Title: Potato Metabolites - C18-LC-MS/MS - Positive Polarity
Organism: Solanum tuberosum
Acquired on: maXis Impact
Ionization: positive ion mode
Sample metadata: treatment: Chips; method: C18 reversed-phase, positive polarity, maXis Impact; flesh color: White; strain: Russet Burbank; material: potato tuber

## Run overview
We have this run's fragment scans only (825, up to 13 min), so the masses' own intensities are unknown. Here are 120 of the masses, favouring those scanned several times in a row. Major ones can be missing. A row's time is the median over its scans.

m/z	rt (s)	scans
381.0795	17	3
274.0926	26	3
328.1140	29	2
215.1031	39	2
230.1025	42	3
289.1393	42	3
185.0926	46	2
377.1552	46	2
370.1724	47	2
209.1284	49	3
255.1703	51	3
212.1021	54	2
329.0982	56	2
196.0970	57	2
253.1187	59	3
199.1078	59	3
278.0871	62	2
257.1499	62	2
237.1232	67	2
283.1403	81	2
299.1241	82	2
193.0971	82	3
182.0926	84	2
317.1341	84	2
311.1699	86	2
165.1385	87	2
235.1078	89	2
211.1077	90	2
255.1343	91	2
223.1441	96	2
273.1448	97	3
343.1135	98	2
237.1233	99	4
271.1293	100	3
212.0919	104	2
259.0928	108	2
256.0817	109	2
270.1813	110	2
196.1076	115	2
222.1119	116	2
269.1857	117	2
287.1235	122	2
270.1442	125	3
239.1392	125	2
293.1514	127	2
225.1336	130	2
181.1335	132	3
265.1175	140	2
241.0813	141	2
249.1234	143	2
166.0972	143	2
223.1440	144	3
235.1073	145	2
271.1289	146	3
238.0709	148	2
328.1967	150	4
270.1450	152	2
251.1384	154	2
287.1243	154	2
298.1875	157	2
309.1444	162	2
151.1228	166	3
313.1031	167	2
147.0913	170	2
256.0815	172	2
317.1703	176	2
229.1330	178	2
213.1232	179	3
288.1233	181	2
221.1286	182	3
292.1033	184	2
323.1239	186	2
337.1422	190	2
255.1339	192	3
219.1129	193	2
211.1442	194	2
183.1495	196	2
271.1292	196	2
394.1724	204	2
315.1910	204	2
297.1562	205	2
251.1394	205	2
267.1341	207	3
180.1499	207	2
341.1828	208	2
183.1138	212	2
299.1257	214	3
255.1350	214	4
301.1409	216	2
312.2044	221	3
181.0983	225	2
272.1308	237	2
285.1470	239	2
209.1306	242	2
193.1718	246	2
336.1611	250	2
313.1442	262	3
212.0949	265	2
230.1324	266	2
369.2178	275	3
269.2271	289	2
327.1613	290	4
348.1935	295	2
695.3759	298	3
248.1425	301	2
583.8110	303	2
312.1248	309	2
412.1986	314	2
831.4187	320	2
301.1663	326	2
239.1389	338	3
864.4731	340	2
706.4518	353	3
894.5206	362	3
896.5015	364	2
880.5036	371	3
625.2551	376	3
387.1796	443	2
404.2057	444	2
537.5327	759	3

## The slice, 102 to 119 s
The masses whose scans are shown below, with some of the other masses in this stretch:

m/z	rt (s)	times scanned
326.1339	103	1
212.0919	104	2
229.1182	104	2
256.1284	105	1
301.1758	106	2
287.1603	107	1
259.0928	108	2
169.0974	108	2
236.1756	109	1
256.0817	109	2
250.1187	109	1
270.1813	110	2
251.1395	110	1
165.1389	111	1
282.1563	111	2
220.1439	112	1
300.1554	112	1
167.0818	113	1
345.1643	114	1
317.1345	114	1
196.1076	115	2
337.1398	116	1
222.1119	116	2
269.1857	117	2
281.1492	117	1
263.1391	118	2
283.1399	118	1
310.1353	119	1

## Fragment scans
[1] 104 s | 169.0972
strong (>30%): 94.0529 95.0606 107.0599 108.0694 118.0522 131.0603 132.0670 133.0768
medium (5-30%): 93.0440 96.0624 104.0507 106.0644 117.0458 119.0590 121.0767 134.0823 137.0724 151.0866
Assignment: The ion is C8H13N2O2+. (p = 1.00). Likely class: Diazines.
Peak formulas, by exact mass: 93.0440 = C5H5N2+ | 94.0529 = C5H6N2+• | 95.0606 = C5H7N2+ | 106.0644 = C7H8N+ | 107.0599 = C6H7N2+ | 117.0458 = C7H5N2+ | 118.0522 = C7H6N2+• | 121.0767 = C7H9N2+ | 132.0670 = C8H8N2+• | 133.0768 = C8H9N2+ | 151.0866 = C8H11N2O+

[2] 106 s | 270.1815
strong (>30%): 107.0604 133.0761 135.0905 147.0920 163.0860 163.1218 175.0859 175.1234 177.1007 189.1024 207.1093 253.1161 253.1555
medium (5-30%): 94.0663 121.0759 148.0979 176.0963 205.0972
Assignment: Tentative composition C13H24N3O3+. (p = 0.56).
Peak formulas, by exact mass: 94.0663 = C6H8N+ | 107.0604 = C6H7N2+ | 121.0759 = C7H9N2+ | 133.0761 = C8H9N2+ | 148.0979 = C6H14NO3+ | 163.1218 = C10H15N2+ | 175.0859 = C10H11N2O+ | 175.1234 = C11H15N2+ | 177.1007 = C10H13N2O+ | 189.1024 = C11H13N2O+ | 253.1555 = C13H21N2O3+

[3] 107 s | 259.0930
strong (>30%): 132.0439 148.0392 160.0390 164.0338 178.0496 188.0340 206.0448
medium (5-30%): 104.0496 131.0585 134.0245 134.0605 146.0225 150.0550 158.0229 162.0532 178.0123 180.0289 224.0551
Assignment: The ion is C10H15N2O6+. (p = 0.99).
Peak formulas, by exact mass: 104.0496 = C7H6N+ | 132.0439 = C8H6NO+ | 134.0245 = C7H4NO2+ | 134.0605 = C8H8NO+ | 148.0392 = C8H6NO2+ | 150.0550 = C8H8NO2+ | 160.0390 = C9H6NO2+ | 164.0338 = C8H6NO3+ | 178.0496 = C9H8NO3+ | 180.0289 = C8H6NO4+ | 188.0340 = C10H6NO3+ | 206.0448 = C10H8NO4+ | 224.0551 = C10H10NO5+

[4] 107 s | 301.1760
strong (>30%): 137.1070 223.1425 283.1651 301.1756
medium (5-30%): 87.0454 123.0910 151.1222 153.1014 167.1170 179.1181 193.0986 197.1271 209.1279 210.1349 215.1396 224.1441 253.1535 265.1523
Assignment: Formula C14H24N2O5 ([M+H]+), rings plus double bonds: 4. No structure assigned.
Peak formulas, by exact mass: 123.0910 = C7H11N2+ | 137.1070 = C8H13N2+ | 151.1222 = C9H15N2+ | 153.1014 = C8H13N2O+ | 167.1170 = C9H15N2O+ | 179.1181 = C10H15N2O+ | 197.1271 = C10H17N2O2+ | 209.1279 = C11H17N2O2+ | 210.1349 = C8H20NO5+ | 215.1396 = C10H19N2O3+ | 223.1425 = C12H19N2O2+ | 253.1535 = C13H21N2O3+ | 283.1651 = C14H23N2O4+ | 301.1756 = precursor

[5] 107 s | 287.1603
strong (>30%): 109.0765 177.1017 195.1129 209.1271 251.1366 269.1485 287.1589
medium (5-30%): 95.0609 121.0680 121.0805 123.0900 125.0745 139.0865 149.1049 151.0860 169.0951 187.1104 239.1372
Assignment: Tentative composition C13H23N2O5+. (p = 0.54).
Candidates for C13H22N2O5 [M+H]+, with the chance of each: 0.06 CC(O)C(C)Cc1cncc(C(O)C(O)C(O)CO)n1 | 0.04 CC(C)(C)OC(=O)N1CCN(C2(C(=O)O)COC2)CC1 | 0.03 CCCc1nc(C(=O)OCC(O)CO)c(C(C)(C)O)[nH]1 (in silico) | 0.87 something else
Peak formulas, by exact mass: 95.0609 = C5H7N2+ | 109.0765 = C6H9N2+ | 139.0865 = C7H11N2O+ | 151.0860 = C8H11N2O+ | 177.1017 = C10H13N2O+ | 195.1129 = C10H15N2O2+ | 209.1271 = C11H17N2O2+ | 239.1372 = C12H19N2O3+ | 269.1485 = C13H21N2O4+ | 287.1589 = precursor

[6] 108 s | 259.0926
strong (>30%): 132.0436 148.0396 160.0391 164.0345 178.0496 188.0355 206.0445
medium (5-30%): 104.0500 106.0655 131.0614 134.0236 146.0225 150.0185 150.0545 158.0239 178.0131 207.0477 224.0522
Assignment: The ion is C10H15N2O6+. (p = 0.99).
Peak formulas, by exact mass: 104.0500 = C7H6N+ | 106.0655 = C7H8N+ | 131.0614 = C8H7N2+ | 132.0436 = C8H6NO+ | 134.0236 = C7H4NO2+ | 148.0396 = C8H6NO2+ | 150.0185 = C7H4NO3+ | 150.0545 = C8H8NO2+ | 160.0391 = C9H6NO2+ | 164.0345 = C8H6NO3+ | 178.0496 = C9H8NO3+ | 188.0355 = C10H6NO3+ | 206.0445 = C10H8NO4+

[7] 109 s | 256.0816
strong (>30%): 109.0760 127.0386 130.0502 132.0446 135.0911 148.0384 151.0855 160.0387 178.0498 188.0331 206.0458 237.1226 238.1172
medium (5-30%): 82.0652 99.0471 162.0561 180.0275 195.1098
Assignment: Tentative composition C11H14NO6+. A better scan would help confirm this. (p = 0.85).
Peak formulas, by exact mass: 82.0652 = C5H8N+ | 127.0386 = C6H7O3+ | 130.0502 = C5H8NO3+ | 132.0446 = C8H6NO+ | 148.0384 = C8H6NO2+ | 160.0387 = C9H6NO2+ | 178.0498 = C9H8NO3+ | 188.0331 = C10H6NO3+ | 206.0458 = C10H8NO4+

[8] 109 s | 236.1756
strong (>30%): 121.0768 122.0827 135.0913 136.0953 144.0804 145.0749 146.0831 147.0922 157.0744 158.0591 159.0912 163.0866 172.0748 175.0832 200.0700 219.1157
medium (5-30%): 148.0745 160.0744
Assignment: Tentative composition C13H22N3O+.

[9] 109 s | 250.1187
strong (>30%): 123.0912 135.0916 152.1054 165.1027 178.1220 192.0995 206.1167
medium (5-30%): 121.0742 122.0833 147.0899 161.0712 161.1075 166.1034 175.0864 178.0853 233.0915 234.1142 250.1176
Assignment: Neutral losses: NH3 to 233.0915, C2H5NO2 to 175.0864. By mass alone: 123.0912 C7H11N2+. No confident formula. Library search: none.

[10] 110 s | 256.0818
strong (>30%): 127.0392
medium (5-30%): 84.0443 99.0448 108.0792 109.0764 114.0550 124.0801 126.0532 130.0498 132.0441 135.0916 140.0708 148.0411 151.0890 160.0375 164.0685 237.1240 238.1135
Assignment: Tentative composition C11H14NO6+. (p = 0.87).
Peak formulas, by exact mass: 84.0443 = C4H6NO+ | 99.0448 = C5H7O2+ | 114.0550 = C5H8NO2+ | 127.0392 = C6H7O3+ | 130.0498 = C5H8NO3+ | 132.0441 = C8H6NO+ | 140.0708 = C7H10NO2+

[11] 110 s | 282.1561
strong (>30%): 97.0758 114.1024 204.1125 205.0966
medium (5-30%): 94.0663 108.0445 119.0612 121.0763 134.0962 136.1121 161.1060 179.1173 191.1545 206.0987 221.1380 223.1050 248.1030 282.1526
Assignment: Tentative formulas, best first: C12H20N5O3+, score 0.88. Top candidate: [M+H]+ of C12H19N5O3. If C12H20N5O3+: peaks explained: 205.0966 C11H13N2O2+, 204.1125 C11H14N3O+, 179.1173 C10H15N2O+, 161.1060 C10H13N2+, 136.1121 C9H14N+, 134.0962 C9H12N+, 121.0763 C7H9N2+, 119.0612 C7H7N2+, 114.1024 C5H12N3+, 108.0445 C6H6NO+, 97.0758 C5H9N2+. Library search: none.

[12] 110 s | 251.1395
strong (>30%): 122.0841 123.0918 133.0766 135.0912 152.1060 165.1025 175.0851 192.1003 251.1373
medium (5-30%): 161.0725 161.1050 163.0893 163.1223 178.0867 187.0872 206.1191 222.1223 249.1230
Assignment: Tentative composition C13H19N2O3+. (p = 0.81).
Peak formulas, by exact mass: 122.0841 = C7H10N2+• | 123.0918 = C7H11N2+ | 133.0766 = C8H9N2+ | 152.1060 = C9H14NO+ | 163.1223 = C10H15N2+ | 165.1025 = C9H13N2O+ | 175.0851 = C10H11N2O+ | 178.0867 = C10H12NO2+ | 187.0872 = C11H11N2O+ | 192.1003 = C11H14NO2+ | 251.1373 = precursor

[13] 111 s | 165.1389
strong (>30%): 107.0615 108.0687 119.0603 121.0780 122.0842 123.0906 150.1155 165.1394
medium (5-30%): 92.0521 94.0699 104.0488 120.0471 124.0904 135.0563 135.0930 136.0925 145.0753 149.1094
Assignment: Likely formula C10H16N2 ([M+H]+, ion C10H17N2+).

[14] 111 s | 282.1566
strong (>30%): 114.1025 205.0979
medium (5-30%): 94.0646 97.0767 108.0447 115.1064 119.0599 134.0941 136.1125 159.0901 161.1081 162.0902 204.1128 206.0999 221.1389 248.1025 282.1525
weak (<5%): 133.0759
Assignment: Tentative formulas, best first: C12H20N5O3+, score 0.87. Top candidate: [M+H]+ of C12H19N5O3. If C12H20N5O3+: assigned product ions: 205.0979 C11H13N2O2+, 204.1128 C11H14N3O+, 161.1081 C10H13N2+, 136.1125 C9H14N+, 133.0759 C8H9N2+, 119.0599 C7H7N2+, 114.1025 C5H12N3+, 108.0447 C6H6NO+, 97.0767 C5H9N2+, 94.0646 C6H8N+. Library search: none.

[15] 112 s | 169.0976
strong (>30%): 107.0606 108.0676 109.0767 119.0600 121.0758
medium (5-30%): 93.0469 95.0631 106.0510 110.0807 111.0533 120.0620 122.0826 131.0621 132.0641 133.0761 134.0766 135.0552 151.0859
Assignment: Likely formula C8H12N2O2 ([M+H]+, ion C8H13N2O2+). (p = 0.95).
Candidates for C8H12N2O2 [M+H]+, with the chance of each: 0.32 2-[3-(2-hydroxyethyl)pyrazin-2-yl]ethanol, OCCc1nccnc1CCO | 0.68 something else
Peak formulas, by exact mass: 107.0606 = C6H7N2+ | 108.0676 = C6H8N2+• | 109.0767 = C6H9N2+ | 119.0600 = C7H7N2+ | 121.0758 = C7H9N2+ | 133.0761 = C8H9N2+ | 135.0552 = C7H7N2O+ | 151.0859 = C8H11N2O+

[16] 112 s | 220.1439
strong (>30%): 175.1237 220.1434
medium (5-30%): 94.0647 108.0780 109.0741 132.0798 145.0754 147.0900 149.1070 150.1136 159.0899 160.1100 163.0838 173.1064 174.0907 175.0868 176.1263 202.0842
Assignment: Neutral losses: C2H7N to 175.0868. By mass alone: 149.1070 C9H13N2+, 94.0647 C6H8N+. Tentative formulas, best first: C12H18N3O+, score 0.32. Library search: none.

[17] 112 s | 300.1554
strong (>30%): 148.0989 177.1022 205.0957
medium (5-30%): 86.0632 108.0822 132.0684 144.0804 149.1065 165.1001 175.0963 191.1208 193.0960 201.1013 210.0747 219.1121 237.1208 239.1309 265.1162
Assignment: By mass alone: 144.0804 C10H10N+. Tentative formulas, best first: C13H22N3O5+, score 0.23. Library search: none.

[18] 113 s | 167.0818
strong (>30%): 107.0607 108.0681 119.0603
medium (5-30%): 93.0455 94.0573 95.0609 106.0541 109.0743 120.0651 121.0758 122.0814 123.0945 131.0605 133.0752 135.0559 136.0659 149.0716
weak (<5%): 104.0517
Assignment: Likely formula C8H10N2O2 ([M+H]+, ion C8H11N2O2+). (p = 0.77).
Candidates for C8H10N2O2 [M+H]+, with the chance of each: 0.25 [(7S)-7,8-dihydro-5H-pyrano[3,4-b]pyrazin-7-yl]methanol, OCC1Cc2nccnc2CO1 | 0.21 5,7,8,9-tetrahydrooxepino[3,4-b]pyrazin-8-ol, OC1COCc2nccnc2C1 | 0.54 something else
Peak formulas, by exact mass: 93.0455 = C5H5N2+ | 95.0609 = C5H7N2+ | 107.0607 = C6H7N2+ | 108.0681 = C6H8N2+• | 119.0603 = C7H7N2+ | 121.0758 = C7H9N2+ | 131.0605 = C8H7N2+ | 135.0559 = C7H7N2O+ | 149.0716 = C8H9N2O+

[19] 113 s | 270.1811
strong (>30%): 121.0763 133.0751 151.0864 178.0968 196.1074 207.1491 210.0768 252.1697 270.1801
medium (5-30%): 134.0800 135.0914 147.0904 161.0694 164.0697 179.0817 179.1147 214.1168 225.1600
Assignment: Tentative composition C13H24N3O3+. (p = 0.72).
Peak formulas, by exact mass: 121.0763 = C7H9N2+ | 133.0751 = C8H9N2+ | 151.0864 = C8H11N2O+ | 196.1074 = C9H14N3O2+ | 207.1491 = C12H19N2O+ | 214.1168 = C9H16N3O3+ | 225.1600 = C12H21N2O2+ | 252.1697 = C13H22N3O2+ | 270.1801 = precursor

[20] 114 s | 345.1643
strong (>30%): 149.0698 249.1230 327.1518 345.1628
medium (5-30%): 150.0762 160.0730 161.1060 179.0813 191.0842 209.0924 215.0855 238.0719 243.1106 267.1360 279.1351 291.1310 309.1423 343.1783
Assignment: Neutral losses: H2O to 327.1518, 2 H2O to 309.1423, 3 H2O to 291.1310. No confident formula. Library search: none.

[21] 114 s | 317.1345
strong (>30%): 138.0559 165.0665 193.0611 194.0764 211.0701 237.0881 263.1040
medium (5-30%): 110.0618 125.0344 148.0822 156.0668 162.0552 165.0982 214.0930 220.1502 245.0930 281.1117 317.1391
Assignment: Neutral losses: 2 H2O to 281.1117, 3 H2O to 263.1040. By mass alone: 138.0559 C7H8NO2+. No confident formula. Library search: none.

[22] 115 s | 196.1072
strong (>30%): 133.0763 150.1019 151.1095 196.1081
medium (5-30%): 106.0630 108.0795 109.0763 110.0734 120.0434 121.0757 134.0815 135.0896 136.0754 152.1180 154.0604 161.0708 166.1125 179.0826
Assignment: The ion is C9H14N3O2+. (p = 1.00).
Peak formulas, by exact mass: 108.0795 = C7H10N+ | 109.0763 = C6H9N2+ | 120.0434 = C7H6NO+ | 121.0757 = C7H9N2+ | 133.0763 = C8H9N2+ | 136.0754 = C8H10NO+ | 150.1019 = C8H12N3+ | 151.1095 = C8H13N3+• | 152.1180 = C8H14N3+ | 154.0604 = C6H8N3O2+ | 161.0708 = C9H9N2O+ | 179.0826 = C9H11N2O2+ | 196.1081 = precursor

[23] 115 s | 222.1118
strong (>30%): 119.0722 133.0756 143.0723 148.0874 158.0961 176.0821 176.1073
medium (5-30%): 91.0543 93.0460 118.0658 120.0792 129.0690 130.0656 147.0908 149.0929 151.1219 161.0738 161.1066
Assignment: Likely formula C12H15NO3 ([M+H]+, ion C12H16NO3+). (p = 0.95).
Candidates for C12H15NO3 [M+H]+, with the chance of each: 0.42 2-(2-oxopropylamino)-3-phenylpropanoic acid, CC(=O)CNC(Cc1ccccc1)C(=O)O | 0.58 something else
Peak formulas, by exact mass: 91.0543 = C7H7+ | 118.0658 = C8H8N+ | 119.0722 = C8H9N+• | 129.0690 = C10H9+ | 130.0656 = C9H8N+ | 143.0723 = C10H9N+• | 148.0874 = C10H12O+• | 158.0961 = C11H12N+ | 176.0821 = C11H12O2+• | 176.1073 = C11H14NO+

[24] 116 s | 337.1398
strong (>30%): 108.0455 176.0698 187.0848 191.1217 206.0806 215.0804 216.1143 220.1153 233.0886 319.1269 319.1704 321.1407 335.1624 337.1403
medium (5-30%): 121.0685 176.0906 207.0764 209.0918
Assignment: Tentative composition C16H21N2O6+. This spectrum alone may not be enough to confirm it. (p = 0.53).
Peak formulas, by exact mass: 108.0455 = C6H6NO+ | 176.0698 = C10H10NO2+ | 176.0906 = C7H14NO4+ | 206.0806 = C11H12NO3+ | 207.0764 = C10H11N2O3+ | 209.0918 = C10H13N2O3+ | 215.0804 = C12H11N2O2+ | 216.1143 = C14H16O2+• | 319.1269 = C16H19N2O5+ | 337.1403 = precursor

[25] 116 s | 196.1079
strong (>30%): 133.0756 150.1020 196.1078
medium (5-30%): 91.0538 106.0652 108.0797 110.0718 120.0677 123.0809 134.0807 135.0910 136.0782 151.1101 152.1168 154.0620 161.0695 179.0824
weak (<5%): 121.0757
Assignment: The ion is C9H14N3O2+. (p = 1.00).
Peak formulas, by exact mass: 91.0538 = C7H7+ | 106.0652 = C7H8N+ | 108.0797 = C7H10N+ | 110.0718 = C5H8N3+ | 120.0677 = C7H8N2+• | 121.0757 = C7H9N2+ | 123.0809 = C8H11O+ | 133.0756 = C8H9N2+ | 150.1020 = C8H12N3+ | 151.1101 = C8H13N3+• | 154.0620 = C6H8N3O2+ | 179.0824 = C9H11N2O2+ | 196.1078 = precursor

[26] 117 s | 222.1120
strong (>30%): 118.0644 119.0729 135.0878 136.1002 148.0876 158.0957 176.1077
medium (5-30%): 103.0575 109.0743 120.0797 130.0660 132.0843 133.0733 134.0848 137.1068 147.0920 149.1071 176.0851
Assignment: Likely formula C12H15NO3 ([M+H]+, ion C12H16NO3+).

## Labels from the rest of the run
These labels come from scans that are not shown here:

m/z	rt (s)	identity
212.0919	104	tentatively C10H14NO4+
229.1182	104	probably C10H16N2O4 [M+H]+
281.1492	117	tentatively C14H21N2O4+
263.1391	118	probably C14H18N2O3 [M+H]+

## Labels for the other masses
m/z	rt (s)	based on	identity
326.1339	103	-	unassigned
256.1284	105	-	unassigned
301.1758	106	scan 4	probably C14H24N2O5 [M+H]+
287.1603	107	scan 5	tentatively C13H23N2O5+
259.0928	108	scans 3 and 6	C10H15N2O6+
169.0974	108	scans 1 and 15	probably C8H12N2O2 [M+H]+
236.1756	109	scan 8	tentatively C13H22N3O+
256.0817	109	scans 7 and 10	tentatively C11H14NO6+
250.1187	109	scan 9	unassigned
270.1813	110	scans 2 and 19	tentatively C13H24N3O3+
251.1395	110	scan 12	tentatively C13H19N2O3+
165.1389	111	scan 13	probably C10H16N2 [M+H]+
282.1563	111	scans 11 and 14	unassigned
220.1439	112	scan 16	unassigned
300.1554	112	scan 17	unassigned
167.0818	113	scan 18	probably C8H10N2O2 [M+H]+
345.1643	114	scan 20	unassigned
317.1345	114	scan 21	unassigned
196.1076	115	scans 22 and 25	C9H14N3O2+
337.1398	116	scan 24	tentatively C16H21N2O6+
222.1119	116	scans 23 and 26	probably C12H15NO3 [M+H]+
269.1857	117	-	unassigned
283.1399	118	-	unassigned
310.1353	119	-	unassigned